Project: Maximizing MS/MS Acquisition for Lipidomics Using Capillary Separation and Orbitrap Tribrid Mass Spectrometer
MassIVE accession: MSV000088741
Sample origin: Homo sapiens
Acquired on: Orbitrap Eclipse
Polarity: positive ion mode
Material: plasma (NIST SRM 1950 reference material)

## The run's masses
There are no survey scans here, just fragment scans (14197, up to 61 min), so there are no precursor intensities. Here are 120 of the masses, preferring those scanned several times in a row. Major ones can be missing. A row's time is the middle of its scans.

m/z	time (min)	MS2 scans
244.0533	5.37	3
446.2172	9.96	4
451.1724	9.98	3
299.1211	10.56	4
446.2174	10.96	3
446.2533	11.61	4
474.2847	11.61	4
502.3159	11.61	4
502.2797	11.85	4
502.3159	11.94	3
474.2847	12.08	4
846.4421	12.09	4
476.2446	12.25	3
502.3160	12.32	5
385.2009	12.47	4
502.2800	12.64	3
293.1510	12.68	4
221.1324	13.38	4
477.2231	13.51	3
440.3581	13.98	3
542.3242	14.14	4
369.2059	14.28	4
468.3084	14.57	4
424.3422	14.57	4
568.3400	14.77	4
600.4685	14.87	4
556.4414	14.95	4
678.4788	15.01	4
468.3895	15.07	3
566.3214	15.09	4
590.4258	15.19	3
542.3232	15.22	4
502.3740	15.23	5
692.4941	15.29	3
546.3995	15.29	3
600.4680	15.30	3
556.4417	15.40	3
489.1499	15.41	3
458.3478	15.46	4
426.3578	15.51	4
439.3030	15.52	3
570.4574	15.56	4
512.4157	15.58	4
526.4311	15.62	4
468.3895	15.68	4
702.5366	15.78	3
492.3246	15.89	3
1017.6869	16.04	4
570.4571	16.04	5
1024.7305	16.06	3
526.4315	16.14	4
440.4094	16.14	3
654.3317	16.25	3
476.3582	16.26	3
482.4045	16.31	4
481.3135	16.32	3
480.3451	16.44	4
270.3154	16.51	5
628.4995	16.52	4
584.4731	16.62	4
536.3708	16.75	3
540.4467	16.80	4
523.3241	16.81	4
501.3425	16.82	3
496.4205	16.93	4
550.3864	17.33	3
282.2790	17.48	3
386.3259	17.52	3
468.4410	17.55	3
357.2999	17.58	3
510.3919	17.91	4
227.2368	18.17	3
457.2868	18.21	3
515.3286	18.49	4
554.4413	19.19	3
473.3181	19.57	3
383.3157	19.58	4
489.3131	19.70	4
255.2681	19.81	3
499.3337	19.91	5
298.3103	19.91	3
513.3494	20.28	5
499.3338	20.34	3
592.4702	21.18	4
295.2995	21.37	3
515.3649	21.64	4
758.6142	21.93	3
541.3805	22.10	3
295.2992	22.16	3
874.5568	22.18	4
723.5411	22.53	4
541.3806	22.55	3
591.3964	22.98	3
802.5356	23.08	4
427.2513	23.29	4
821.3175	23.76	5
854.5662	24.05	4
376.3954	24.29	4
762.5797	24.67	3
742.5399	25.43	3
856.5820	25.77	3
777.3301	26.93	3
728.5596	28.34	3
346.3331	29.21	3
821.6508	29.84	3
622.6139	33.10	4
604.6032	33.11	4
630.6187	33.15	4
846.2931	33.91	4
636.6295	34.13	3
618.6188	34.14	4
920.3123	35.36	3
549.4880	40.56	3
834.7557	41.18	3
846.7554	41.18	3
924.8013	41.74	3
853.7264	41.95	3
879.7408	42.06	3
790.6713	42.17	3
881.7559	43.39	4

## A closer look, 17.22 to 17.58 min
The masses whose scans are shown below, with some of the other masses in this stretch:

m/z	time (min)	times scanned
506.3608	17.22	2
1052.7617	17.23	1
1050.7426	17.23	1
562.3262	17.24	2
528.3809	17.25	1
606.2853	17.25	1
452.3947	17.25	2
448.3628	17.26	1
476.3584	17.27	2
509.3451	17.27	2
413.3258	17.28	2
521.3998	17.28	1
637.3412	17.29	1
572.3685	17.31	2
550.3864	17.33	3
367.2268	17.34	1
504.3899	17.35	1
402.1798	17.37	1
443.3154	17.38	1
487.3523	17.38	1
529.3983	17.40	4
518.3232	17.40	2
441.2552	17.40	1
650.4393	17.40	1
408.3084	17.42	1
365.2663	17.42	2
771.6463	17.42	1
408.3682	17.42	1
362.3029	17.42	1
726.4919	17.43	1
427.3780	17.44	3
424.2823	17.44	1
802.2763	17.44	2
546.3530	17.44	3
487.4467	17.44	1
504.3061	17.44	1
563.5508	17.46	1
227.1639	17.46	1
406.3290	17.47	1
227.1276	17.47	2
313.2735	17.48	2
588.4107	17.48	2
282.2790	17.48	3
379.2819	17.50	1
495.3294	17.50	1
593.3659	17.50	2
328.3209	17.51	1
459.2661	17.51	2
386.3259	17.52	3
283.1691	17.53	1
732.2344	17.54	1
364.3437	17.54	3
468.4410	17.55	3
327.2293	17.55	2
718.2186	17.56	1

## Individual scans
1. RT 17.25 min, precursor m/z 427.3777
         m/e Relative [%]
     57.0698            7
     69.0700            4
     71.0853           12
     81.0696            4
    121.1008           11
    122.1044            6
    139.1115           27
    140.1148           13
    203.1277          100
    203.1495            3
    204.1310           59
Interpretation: Likely formula C26H50O4 ([M+H]+, ion C26H51O4+). Confidence 0.99. Likely class: Fatty Acyls.
Assigned peaks: m/z 57.0698 C4H9+; m/z 71.0853 C5H11+; m/z 81.0696 C6H9+; m/z 121.1008 C9H13+; m/z 139.1115 C9H15O+; m/z 203.1277 C10H19O4+

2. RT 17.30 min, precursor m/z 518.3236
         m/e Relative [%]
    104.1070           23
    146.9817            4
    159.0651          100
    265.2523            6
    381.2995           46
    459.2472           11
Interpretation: Likely the lipid LPC 16:0 (C24H50NO7P, [M+Na]+). Confidence 0.75.
Assigned peaks: m/z 104.1070 C5H14NO+; m/z 146.9817 C2H5NaO4P+; m/z 159.0651 C7H11O4+; m/z 265.2523 C18H33O+; m/z 381.2995 C23H41O4+; m/z 459.2472 C21H41NaO7P+ loss of C3H9N

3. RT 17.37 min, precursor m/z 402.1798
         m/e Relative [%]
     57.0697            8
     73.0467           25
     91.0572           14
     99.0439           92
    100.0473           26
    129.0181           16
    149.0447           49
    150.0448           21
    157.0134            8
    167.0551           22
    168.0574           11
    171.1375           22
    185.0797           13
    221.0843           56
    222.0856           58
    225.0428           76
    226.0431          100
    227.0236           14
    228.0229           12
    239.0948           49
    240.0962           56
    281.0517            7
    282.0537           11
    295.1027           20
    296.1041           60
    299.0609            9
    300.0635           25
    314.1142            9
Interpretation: Low-mass fragments fit 171.1375 C10H19O2+, 129.0181 C5H5O4+, 99.0439 C5H7O2+, 57.0697 C4H9+.

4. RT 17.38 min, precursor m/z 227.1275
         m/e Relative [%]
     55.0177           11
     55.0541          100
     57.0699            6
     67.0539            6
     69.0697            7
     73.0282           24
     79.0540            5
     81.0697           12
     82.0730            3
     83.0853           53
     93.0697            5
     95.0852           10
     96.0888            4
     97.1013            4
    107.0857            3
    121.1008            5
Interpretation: Likely formula C12H18O4 ([M+H]+, ion C12H19O4+). Confidence 0.95.
Ranked candidates for C12H18O4 [M+H]+: 1,6-Bis(acryloyloxy)hexane, C=CC(=O)OCCCCCCOC(=O)C=C (0.47); (3-methyl-5-prop-2-enoyloxypentyl) prop-2-enoate, C=CC(=O)OCCC(C)CCOC(=O)C=C (0.07); 2-prop-2-enoyloxyhexyl prop-2-enoate, C=CC(=O)OCC(CCCC)OC(=O)C=C (0.04); 5-prop-2-enoyloxyhexyl prop-2-enoate, C=CC(=O)OCCCCC(C)OC(=O)C=C (0.04); something else (0.38)
Assigned peaks: m/z 55.0177 C3H3O+ loss of C9H16O3; m/z 55.0541 C4H7+ loss of C8H12O4; m/z 57.0699 C4H9+ loss of C8H10O4; m/z 67.0539 C5H7+ loss of C7H12O4; m/z 69.0697 C5H9+ loss of C7H10O4; m/z 73.0282 C3H5O2+ loss of C9H14O2; m/z 79.0540 C6H7+ loss of C6H12O4; m/z 81.0697 C6H9+ loss of C6H10O4; m/z 83.0853 C6H11+ loss of C6H8O4; m/z 93.0697 C7H9+ loss of C5H10O4; m/z 95.0852 C7H11+ loss of C5H8O4; m/z 121.1008 C9H13+ loss of C3H6O4

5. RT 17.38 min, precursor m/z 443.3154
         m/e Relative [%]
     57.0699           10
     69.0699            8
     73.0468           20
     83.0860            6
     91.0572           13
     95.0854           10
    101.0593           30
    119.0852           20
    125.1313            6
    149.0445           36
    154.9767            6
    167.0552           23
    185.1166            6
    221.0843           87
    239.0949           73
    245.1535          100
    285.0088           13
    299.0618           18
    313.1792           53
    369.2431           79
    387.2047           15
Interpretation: Low-mass fragments fit 119.0852 C9H11+, 101.0593 C5H9O2+, 95.0854 C7H11+, 69.0699 C5H9+, 57.0699 C4H9+.

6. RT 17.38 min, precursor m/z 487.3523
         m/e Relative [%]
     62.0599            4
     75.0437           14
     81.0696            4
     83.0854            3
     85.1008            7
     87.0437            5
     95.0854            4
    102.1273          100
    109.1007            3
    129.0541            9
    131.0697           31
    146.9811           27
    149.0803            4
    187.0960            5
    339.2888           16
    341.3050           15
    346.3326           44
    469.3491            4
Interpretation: Precursor loses C2H8NO4P to 346.3326. Low-mass fragments fit 131.0697 C6H11O3+, 129.0541 C6H9O3+, 102.1273 C6H16N+, 87.0437 C4H7O2+, 85.1008 C6H13+, 75.0437 C3H7O2+. Tentative formulas, best first: C29H47N2O4+, score 0.46.

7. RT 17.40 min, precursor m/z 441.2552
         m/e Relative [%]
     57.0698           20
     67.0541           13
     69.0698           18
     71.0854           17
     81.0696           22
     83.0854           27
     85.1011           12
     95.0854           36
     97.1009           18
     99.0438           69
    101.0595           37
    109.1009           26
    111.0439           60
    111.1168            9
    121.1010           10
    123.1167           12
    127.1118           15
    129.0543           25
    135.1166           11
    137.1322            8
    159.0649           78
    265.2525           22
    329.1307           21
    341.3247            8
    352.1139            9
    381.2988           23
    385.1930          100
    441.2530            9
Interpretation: Low-mass fragments fit 159.0649 C7H11O4+, 137.1322 C10H17+, 135.1166 C10H15+, 129.0543 C6H9O3+, 127.1118 C8H15O+, 123.1167 C9H15+, 121.1010 C9H13+, 111.1168 C8H15+, 111.0439 C6H7O2+, 109.1009 C8H13+, 101.0595 C5H9O2+, 99.0438 C5H7O2+, 97.1009 C7H13+, 95.0854 C7H11+, 85.1011 C6H13+, 83.0854 C6H11+, 81.0696 C6H9+, 71.0854 C5H11+, 69.0698 C5H9+, 67.0541 C5H7+, 57.0698 C4H9+.

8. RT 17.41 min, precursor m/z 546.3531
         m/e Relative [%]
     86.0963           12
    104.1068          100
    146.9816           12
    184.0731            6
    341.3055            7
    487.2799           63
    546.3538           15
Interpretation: Likely formula C26H54NO7P ([M+Na]+, ion C26H54NNaO7P+). Confidence 0.97.
Assigned peaks: m/z 86.0963 C5H12N+; m/z 104.1068 C5H14NO+; m/z 146.9816 C2H5NaO4P+; m/z 487.2799 C23H45NaO7P+ loss of C3H9N; m/z 546.3538 precursor

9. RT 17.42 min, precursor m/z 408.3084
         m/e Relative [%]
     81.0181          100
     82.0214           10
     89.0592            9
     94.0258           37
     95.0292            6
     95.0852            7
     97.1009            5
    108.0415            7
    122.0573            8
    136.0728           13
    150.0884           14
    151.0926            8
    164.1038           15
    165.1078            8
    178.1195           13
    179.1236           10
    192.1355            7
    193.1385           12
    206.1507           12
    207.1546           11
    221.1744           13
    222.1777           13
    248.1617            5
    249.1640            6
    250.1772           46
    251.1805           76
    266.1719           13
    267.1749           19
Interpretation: Low-mass fragments fit 95.0852 C7H11+, 89.0592 C4H9O2+.

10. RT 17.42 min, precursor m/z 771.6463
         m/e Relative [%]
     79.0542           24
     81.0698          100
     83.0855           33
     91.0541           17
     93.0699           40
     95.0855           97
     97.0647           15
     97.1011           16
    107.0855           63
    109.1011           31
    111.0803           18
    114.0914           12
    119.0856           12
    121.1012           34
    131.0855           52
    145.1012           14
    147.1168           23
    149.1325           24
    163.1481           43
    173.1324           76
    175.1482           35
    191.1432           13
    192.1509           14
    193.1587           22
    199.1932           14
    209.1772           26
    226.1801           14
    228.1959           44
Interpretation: Low-mass fragments fit 173.1324 C13H17+, 163.1481 C12H19+, 149.1325 C11H17+, 147.1168 C11H15+, 145.1012 C11H13+, 131.0855 C10H11+, 121.1012 C9H13+, 119.0856 C9H11+, 114.0914 C6H12NO+, 111.0803 C7H11O+, 109.1011 C8H13+, 107.0855 C8H11+, 97.1011 C7H13+, 97.0647 C6H9O+, 95.0855 C7H11+, 93.0699 C7H9+, 91.0541 C7H7+, 83.0855 C6H11+, 81.0698 C6H9+, 79.0542 C6H7+. Often a marker: 91.0541 (benzyl or tropylium); isomers are possible.

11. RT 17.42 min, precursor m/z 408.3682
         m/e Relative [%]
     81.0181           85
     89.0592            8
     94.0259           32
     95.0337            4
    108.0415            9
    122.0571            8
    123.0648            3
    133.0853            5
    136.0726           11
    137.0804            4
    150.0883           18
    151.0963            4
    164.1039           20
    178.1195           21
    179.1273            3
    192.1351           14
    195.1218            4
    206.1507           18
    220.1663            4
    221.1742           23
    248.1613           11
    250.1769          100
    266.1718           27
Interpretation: [M+NH4]+ of C22H46O5; a weak lead is 2-[2-[2-(2-tetradecoxyethoxy)ethoxy]ethoxy]ethanol, CCCCCCCCCCCCCCOCCOCCOCCOCCO or something close to it. Confidence 0.50.
Ranked candidates for C22H46O5 [M+NH4]+: 2-[2-[2-(2-tetradecoxyethoxy)ethoxy]ethoxy]ethanol, CCCCCCCCCCCCCCOCCOCCOCCOCCO (0.41); something else (0.59)
Assigned peaks: m/z 95.0337 C2H7O4+; m/z 137.0804 C5H13O4+; m/z 195.1218 C8H19O5+; m/z 221.1742 C11H25O4+ loss of C11H25NO

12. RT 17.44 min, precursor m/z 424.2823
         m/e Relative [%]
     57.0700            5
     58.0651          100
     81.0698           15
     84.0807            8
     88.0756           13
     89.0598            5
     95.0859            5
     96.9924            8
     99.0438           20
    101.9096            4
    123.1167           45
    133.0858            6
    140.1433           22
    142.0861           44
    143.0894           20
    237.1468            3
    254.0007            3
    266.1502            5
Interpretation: Tentative formulas, best first: C20H43NO6P+, score 0.74. Top candidate: [M+H]+ of C20H42NO6P. Assuming C20H43NO6P+: fragment formulas: 266.1502 C11H25NO4P+, 142.0861 C7H12NO2+, 140.1433 C9H18N+, 133.0858 C6H13O3+, 123.1167 C9H15+, 99.0438 C5H7O2+, 96.9924 C4HO3+, 95.0859 C7H11+, 89.0598 C4H9O2+, 88.0756 C4H10NO+, 84.0807 C5H10N+, 81.0698 C6H9+, 58.0651 C3H8N+, 57.0700 C4H9+.

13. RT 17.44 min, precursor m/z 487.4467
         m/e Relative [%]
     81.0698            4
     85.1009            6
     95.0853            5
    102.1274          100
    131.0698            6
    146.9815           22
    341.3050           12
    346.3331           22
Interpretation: Low-mass fragments fit 131.0698 C6H11O3+, 102.1274 C6H16N+, 85.1009 C6H13+. Tentative formulas, best first: C28H59N2O4+, score 0.27.

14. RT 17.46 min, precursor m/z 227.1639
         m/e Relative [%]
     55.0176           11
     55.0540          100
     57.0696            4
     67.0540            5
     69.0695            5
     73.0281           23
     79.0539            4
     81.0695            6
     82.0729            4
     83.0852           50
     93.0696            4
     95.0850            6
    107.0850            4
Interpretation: Likely formula C13H22O3 ([M+H]+, ion C13H23O3+). Confidence 0.87.
Assigned peaks: m/z 55.0176 C3H3O+ loss of C10H20O2; m/z 55.0540 C4H7+ loss of C9H16O3; m/z 67.0540 C5H7+ loss of C8H16O3; m/z 69.0695 C5H9+ loss of C8H14O3; m/z 73.0281 C3H5O2+ loss of C10H18O; m/z 81.0695 C6H9+ loss of C7H14O3; m/z 83.0852 C6H11+ loss of C7H12O3; m/z 95.0850 C7H11+ loss of C6H12O3

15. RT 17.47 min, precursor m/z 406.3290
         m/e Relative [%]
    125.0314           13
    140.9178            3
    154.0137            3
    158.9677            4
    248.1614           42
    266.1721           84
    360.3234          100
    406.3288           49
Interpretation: Tentative composition C23H45NNaO3+. Confidence 0.51.
Assigned peaks: m/z 248.1614 C13H23NNaO2+ loss of C10H22O; m/z 266.1721 C13H25NNaO3+ loss of C10H20; m/z 360.3234 C22H43NNaO+ loss of CH2O2; m/z 406.3288 precursor

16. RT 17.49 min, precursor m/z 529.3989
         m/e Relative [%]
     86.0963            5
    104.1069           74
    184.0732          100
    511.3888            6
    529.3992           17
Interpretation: Tentative formulas, best first: C32H53N2O4+, score 0.59. Assuming C32H53N2O4+: fragments: 511.3888 C32H51N2O3+, 104.1069 C5H14NO+, 86.0963 C5H12N+.

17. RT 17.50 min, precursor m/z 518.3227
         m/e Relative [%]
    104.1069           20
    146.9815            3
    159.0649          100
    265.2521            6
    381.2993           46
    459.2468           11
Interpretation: Likely the lipid LPC 16:0 (C24H50NO7P, [M+Na]+). Confidence 0.75.
Assigned peaks: m/z 104.1069 C5H14NO+; m/z 159.0649 C7H11O4+; m/z 265.2521 C18H33O+; m/z 381.2993 C23H41O4+; m/z 459.2468 C21H41NaO7P+ loss of C3H9N

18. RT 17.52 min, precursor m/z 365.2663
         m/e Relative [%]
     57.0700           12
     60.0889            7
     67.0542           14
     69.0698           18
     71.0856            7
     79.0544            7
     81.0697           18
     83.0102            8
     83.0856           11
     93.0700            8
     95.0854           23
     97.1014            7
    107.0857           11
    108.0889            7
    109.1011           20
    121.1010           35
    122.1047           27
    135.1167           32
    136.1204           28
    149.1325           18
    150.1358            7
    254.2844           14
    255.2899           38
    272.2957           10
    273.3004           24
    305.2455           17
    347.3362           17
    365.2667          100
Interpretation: Low-mass fragments fit 149.1325 C11H17+, 135.1167 C10H15+, 121.1010 C9H13+, 109.1011 C8H13+, 107.0857 C8H11+, 97.1014 C7H13+, 95.0854 C7H11+, 93.0700 C7H9+, 83.0856 C6H11+, 81.0697 C6H9+, 79.0544 C6H7+, 71.0856 C5H11+, 69.0698 C5H9+, 67.0542 C5H7+, 57.0700 C4H9+.

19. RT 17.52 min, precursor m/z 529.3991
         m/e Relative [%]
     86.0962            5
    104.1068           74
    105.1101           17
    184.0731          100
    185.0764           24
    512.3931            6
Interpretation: Low-mass fragments fit 104.1068 C5H14NO+. Often a marker: 104.1068 (choline); isomers are possible. Tentative formulas, best first: C25H58N2O7P+, score 0.08.

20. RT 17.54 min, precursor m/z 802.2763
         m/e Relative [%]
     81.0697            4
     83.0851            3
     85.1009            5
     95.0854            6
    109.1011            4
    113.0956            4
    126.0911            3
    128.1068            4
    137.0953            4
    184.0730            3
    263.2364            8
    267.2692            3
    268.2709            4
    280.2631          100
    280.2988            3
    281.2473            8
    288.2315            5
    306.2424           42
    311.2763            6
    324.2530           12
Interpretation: Low-mass fragments fit 95.0854 C7H11+, 85.1009 C6H13+.

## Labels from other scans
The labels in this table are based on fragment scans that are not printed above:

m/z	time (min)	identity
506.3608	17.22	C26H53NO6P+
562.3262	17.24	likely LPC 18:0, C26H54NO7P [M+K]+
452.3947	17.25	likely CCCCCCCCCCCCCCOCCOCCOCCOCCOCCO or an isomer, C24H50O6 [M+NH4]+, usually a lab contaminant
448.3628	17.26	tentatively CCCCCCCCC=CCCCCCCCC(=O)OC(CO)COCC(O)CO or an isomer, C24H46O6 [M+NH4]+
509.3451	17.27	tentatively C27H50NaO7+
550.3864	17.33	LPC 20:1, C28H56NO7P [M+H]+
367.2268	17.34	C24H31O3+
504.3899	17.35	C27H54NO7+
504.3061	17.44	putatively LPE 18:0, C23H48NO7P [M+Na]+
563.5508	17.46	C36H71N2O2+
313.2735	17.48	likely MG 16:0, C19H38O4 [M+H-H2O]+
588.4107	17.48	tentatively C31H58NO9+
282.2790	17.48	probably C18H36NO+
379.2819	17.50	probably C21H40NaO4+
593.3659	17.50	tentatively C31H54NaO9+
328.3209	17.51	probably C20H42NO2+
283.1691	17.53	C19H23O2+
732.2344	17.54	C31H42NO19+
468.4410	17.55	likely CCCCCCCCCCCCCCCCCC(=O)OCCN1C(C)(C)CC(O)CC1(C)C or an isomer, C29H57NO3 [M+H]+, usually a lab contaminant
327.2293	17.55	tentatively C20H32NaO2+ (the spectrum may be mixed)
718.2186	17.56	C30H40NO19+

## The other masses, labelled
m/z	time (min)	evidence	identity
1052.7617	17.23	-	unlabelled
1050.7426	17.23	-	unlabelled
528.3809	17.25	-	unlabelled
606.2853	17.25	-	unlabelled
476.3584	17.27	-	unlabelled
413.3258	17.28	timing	probably [M+H-H2O]+ of the molecule that gives 448.3628 (tentatively CCCCCCCCC=CCCCCCCCC(=O)OC(CO)COCC(O)CO or an isomer)
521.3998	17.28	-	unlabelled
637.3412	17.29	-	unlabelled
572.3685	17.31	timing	probably [M+Na]+ of the molecule that gives 550.3864 (LPC 20:1)
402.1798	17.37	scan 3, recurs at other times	unlabelled (perhaps background, or a peak's tail)
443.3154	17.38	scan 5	unlabelled
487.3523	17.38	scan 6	unlabelled
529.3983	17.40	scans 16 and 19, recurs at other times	unlabelled (perhaps background, or a peak's tail)
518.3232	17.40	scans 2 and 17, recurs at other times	likely LPC 16:0, C24H50NO7P [M+Na]+ (perhaps background, or a peak's tail)
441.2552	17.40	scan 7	unlabelled
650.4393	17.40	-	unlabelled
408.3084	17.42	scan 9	unlabelled
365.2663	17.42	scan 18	unlabelled
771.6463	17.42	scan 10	unlabelled
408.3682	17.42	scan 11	tentatively 2-[2-[2-(2-tetradecoxyethoxy)ethoxy]ethoxy]ethanol or an isomer, C22H46O5 [M+NH4]+, usually a lab contaminant
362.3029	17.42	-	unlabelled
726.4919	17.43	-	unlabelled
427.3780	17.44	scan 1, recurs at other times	probably C26H50O4 [M+H]+ (perhaps background, or a peak's tail)
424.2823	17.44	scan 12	unlabelled
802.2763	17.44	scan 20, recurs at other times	unlabelled (perhaps background, or a peak's tail)
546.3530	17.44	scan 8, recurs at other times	probably C26H54NO7P [M+Na]+ (perhaps background, or a peak's tail)
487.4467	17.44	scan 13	unlabelled
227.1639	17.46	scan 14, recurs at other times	probably C13H22O3 [M+H]+ (perhaps background, or a peak's tail)
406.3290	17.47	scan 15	tentatively C23H45NNaO3+
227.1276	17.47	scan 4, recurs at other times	probably C12H18O4 [M+H]+ (perhaps background, or a peak's tail)
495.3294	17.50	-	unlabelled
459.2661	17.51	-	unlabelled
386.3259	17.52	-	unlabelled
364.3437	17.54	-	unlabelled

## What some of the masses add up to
- At 17.26 min, 2 masses probably come from one molecule, tentatively CCCCCCCCC=CCCCCCCCC(=O)OC(CO)COCC(O)CO or an isomer (C24H46O6): 448.3628 [M+NH4]+ and 413.3258 [M+H-H2O]+.
- At 17.33 min, 2 masses probably come from one molecule, LPC 20:1 (C28H56NO7P): 550.3864 [M+H]+ and 572.3685 [M+Na]+.